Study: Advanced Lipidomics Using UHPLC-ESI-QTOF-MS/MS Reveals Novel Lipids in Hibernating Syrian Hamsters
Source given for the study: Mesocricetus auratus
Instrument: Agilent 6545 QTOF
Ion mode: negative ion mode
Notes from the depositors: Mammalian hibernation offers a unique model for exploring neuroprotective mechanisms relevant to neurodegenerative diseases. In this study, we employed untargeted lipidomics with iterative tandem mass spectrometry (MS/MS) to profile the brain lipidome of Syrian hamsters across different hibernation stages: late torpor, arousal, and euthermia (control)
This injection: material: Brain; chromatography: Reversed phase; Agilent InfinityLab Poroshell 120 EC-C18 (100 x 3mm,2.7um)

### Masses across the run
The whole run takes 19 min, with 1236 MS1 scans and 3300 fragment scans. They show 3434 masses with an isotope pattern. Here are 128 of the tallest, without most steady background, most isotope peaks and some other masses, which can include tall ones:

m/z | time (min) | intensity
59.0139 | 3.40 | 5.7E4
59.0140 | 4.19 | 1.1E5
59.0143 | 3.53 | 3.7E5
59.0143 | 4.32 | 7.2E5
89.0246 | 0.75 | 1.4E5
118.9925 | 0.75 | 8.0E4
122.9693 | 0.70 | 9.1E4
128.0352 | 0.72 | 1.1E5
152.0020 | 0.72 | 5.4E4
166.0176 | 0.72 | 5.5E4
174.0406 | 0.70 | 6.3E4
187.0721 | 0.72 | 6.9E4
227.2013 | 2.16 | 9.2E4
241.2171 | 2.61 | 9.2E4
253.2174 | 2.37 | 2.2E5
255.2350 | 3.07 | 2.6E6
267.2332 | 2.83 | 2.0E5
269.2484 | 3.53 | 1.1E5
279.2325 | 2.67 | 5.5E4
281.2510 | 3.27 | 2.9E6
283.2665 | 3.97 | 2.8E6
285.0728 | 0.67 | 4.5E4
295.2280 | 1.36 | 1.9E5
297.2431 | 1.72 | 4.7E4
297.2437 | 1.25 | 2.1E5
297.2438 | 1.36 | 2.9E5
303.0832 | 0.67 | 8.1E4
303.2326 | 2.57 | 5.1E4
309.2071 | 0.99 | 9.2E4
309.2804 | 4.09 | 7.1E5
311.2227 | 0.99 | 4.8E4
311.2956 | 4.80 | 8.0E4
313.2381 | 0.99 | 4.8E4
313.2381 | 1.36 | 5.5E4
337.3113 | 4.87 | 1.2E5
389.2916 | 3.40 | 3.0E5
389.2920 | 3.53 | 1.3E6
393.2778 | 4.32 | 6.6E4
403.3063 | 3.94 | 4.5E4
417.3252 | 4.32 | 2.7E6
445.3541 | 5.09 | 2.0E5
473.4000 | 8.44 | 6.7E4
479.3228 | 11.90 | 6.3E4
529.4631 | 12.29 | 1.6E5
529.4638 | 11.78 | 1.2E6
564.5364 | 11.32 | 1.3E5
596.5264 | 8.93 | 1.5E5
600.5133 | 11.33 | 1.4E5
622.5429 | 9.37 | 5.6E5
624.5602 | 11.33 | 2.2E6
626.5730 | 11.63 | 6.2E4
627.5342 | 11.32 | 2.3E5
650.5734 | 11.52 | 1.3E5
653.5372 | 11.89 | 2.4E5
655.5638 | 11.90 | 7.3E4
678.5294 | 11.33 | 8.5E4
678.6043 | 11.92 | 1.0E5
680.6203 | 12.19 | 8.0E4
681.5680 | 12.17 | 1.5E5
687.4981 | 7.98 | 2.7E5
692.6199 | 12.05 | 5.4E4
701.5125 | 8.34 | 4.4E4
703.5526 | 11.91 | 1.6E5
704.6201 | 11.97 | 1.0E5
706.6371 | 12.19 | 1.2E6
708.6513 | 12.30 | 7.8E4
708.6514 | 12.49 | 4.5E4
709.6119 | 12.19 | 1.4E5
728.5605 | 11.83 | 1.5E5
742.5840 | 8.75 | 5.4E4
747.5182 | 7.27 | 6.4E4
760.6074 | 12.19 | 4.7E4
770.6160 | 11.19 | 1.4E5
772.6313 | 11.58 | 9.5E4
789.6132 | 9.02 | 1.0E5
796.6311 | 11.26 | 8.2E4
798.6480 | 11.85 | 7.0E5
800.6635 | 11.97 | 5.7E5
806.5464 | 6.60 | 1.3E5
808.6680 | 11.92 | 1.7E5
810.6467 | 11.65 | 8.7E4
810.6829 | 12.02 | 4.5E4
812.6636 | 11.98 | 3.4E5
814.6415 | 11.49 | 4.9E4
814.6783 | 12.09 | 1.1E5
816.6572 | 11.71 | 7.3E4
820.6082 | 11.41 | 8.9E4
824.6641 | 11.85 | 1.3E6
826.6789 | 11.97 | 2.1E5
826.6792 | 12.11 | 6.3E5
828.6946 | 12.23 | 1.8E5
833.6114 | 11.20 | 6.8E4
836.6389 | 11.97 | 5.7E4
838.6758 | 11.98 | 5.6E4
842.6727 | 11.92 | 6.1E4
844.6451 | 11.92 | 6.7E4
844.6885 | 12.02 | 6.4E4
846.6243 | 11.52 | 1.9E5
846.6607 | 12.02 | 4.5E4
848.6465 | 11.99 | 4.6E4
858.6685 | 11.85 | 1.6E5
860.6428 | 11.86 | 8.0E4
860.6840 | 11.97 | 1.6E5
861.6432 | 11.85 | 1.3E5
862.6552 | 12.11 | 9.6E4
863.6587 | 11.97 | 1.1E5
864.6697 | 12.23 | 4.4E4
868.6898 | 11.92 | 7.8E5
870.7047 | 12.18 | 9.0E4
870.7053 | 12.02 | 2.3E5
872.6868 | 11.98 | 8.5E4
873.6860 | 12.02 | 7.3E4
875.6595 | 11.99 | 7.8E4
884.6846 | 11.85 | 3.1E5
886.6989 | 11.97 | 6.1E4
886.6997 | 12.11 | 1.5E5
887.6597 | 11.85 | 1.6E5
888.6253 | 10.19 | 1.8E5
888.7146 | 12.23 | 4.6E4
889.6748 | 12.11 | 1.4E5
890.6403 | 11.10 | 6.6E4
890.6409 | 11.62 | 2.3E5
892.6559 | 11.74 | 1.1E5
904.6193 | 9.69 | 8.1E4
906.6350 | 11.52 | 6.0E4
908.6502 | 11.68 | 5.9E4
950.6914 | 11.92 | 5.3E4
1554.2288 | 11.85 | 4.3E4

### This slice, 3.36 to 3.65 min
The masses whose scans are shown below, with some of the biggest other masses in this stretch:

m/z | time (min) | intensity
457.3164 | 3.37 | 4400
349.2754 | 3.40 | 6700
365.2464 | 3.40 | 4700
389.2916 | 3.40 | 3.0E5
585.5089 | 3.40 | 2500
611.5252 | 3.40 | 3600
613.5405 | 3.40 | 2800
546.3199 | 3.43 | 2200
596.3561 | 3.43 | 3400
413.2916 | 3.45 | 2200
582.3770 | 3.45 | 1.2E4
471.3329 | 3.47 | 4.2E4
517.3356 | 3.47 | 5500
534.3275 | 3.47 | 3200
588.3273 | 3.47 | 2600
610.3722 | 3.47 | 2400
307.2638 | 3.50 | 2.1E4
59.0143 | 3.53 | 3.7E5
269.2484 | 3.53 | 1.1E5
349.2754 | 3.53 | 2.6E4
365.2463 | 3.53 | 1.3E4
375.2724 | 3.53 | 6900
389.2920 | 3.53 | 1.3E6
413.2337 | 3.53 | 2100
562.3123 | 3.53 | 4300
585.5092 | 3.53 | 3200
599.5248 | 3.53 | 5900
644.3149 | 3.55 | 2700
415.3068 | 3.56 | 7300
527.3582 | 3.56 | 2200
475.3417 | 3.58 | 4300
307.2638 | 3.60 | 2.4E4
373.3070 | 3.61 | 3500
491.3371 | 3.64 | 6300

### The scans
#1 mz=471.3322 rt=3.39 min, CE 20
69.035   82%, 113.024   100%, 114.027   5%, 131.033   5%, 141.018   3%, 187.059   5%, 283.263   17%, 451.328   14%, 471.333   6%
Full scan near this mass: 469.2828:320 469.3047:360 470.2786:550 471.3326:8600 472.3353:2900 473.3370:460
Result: Low-mass fragments fit 113.024 C5H5O3-, 69.035 C4H5O-. Commonly read as 113.024 (hexuronic acid or hexose fragment), though other structures fit.

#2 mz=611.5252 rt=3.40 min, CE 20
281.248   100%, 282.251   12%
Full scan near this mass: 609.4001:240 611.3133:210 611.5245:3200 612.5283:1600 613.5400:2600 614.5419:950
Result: Best ion formula, uncertain: C37H71O6-.
Peak assignments:
281.248 = C18H33O2-

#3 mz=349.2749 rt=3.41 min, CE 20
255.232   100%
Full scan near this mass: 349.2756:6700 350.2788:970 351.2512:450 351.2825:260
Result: Best ion formula, uncertain: C22H37O3-.
Peak assignments:
255.232 = C16H31O2- (C6H6O lost)

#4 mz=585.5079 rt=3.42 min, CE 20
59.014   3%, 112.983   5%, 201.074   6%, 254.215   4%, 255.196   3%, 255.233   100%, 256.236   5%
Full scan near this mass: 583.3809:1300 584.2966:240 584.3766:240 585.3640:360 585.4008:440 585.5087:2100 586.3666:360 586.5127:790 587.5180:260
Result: Best ion formula, uncertain: C35H69O6-.
Peak assignments:
255.233 = C16H31O2-

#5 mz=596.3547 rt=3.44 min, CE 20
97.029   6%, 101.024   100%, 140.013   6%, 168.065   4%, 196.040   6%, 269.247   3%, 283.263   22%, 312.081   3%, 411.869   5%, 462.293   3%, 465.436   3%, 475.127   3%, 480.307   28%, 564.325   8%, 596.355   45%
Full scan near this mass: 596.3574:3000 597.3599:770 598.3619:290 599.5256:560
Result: Likely formula C28H56NO10P ([M-H]-, ion C28H55NO10P-). Class: Glycerophospholipids.
Peak assignments:
97.029 = C5H5O2-
101.024 = C4H5O3-
283.263 = C18H35O2-
480.307 = C23H47NO7P-
596.355 = C28H55NO10P- precursor
Chance of each structure for C28H56NO10P [M-H]-:
CCCCCCCCCCCCCCCCCC(=O)OCC(COP(=O)(O)OCCN)OC(=O)CCC(O)OC (in silico) (14%)
other (86%)

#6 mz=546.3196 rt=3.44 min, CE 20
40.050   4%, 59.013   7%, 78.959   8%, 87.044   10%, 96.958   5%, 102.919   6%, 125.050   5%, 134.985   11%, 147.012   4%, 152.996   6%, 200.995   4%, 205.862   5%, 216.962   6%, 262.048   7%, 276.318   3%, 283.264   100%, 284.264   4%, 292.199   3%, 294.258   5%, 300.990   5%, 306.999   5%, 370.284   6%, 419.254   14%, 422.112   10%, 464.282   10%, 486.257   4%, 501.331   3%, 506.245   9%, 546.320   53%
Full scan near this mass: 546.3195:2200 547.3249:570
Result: Best ion formula, uncertain: C27H49NO8P-.
Peak assignments:
59.013 = C2H3O2-
78.959 = O3P-
87.044 = C4H7O2-
134.985 = C3H4O4P-
152.996 = C3H6O5P-
262.048 = C9H13NO6P-
283.264 = C18H35O2-
419.254 = C21H40O6P-
546.320 = C27H49NO8P- precursor
Chance of each structure for C27H50NO8P [M-H]-:
CCCCCC=CCC=CCCCCCCCC(=O)NCCOP(=O)(O)OCC(O)COC(=O)CCC (14%)
CCCCCC=CCC=CCCCCCCCCCC(=O)NCCOP(=O)(O)OCC(O)COC(C)=O (4%)
other (82%)

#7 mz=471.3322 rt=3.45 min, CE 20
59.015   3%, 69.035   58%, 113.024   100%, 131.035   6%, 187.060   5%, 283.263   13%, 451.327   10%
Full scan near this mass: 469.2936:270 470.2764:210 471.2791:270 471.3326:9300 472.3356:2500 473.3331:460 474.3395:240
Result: Ion C26H47O7-; neutral C26H48O7, RDBE 3; structure open.
Peak assignments:
69.035 = C4H5O-
113.024 = C5H5O3-
131.035 = C5H7O4-
283.263 = C18H35O2-

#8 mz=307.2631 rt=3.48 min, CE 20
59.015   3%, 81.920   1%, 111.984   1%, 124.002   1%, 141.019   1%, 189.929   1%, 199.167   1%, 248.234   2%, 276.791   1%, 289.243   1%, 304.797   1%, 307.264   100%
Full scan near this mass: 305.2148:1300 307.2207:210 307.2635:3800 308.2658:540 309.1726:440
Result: Best ion formula, uncertain: C20H35O2-. This scan alone may not settle the call.

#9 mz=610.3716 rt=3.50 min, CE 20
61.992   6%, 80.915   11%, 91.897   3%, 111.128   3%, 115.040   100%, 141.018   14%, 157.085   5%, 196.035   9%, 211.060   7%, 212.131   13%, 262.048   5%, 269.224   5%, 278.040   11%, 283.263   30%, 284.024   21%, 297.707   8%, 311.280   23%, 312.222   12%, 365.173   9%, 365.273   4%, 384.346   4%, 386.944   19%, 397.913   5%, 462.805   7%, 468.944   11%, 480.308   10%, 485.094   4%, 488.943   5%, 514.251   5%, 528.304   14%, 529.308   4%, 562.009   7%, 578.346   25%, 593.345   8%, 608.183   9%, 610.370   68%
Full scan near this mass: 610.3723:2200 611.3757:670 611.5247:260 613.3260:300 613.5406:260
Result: Best ion formula, uncertain: C29H57NO10P-.
Peak assignments:
115.040 = C5H7O3-
211.060 = C10H11O5-
262.048 = C9H13NO6P-
283.263 = C18H35O2-
365.173 = C16H30O7P-
480.308 = C23H47NO7P-
578.346 = C28H53NO9P- (CH4O lost)
593.345 = C29H54O10P- (NH3 lost)
610.370 = C29H57NO10P- precursor

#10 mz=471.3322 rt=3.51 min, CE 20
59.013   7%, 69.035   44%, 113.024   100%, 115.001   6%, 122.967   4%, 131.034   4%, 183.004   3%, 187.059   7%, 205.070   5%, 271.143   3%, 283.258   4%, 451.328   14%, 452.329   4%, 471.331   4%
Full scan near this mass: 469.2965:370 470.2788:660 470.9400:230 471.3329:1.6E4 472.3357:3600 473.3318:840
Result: Low-mass fragments fit 113.024 C5H5O3-, 69.035 C4H5O-, 59.013 C2H3O2-. Commonly read as 113.024 (hexuronic acid or hexose fragment), though other structures fit.

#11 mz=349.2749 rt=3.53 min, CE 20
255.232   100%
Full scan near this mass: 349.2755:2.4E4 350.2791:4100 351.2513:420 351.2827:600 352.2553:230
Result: Best ion formula, uncertain: C22H37O3-.
Peak assignments:
255.232 = C16H31O2- (C6H6O lost)

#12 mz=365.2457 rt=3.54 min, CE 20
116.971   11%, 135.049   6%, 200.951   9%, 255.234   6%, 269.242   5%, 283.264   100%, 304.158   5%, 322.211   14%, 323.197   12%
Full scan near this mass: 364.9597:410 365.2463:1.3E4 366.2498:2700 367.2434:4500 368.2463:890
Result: Candidate ion formulas, none certain: C18H38O5P- 0.16.

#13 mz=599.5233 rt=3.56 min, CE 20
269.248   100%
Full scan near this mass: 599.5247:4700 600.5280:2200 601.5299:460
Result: Best ion formula, uncertain: C36H71O6-.
Peak assignments:
269.248 = C17H33O2-

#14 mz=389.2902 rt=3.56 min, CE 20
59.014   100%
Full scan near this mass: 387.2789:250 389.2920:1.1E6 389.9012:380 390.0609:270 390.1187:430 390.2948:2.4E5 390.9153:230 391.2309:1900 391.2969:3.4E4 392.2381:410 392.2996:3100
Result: Best ion formula, uncertain: C21H41O6-. This scan alone may not settle the call.
Peak assignments:
59.014 = C2H3O2-

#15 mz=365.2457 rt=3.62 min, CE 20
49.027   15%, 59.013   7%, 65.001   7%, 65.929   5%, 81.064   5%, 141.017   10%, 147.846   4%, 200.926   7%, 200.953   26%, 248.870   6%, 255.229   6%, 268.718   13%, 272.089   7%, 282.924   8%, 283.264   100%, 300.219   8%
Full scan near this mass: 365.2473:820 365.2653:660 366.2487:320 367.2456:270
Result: Candidate ion formulas, none certain: C18H38O5P- 0.11. Low-mass fragments fit 59.013 C2H3O2-.

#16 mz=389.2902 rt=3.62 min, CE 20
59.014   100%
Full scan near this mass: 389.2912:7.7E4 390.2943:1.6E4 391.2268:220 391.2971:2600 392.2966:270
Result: Composition C21H41O6-; not identified further.
Peak assignments:
59.014 = C2H3O2-

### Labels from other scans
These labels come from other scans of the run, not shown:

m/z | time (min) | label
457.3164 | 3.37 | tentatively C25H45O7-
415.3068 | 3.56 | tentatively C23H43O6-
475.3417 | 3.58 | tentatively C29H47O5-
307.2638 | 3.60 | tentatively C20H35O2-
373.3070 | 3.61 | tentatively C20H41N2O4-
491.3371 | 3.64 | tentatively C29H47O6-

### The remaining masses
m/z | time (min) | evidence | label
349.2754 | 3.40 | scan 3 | tentatively C22H37O3-
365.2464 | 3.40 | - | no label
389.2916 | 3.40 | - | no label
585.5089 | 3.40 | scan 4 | tentatively C35H69O6-
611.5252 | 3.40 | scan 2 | tentatively C37H71O6-
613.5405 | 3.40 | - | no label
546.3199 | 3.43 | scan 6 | tentatively C27H49NO8P-
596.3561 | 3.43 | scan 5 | probably C28H56NO10P [M-H]-
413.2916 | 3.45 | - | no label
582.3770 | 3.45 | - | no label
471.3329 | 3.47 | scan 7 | C26H47O7-
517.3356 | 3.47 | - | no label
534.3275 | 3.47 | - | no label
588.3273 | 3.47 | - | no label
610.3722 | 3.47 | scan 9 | tentatively C29H57NO10P-
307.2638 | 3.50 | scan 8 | tentatively C20H35O2-
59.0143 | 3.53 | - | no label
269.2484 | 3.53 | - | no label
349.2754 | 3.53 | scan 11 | tentatively C22H37O3-
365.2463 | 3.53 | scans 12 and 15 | no label
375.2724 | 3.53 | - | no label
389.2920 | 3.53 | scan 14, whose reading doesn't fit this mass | no label
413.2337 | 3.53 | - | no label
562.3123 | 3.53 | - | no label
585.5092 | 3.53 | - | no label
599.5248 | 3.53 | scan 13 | tentatively C36H71O6-
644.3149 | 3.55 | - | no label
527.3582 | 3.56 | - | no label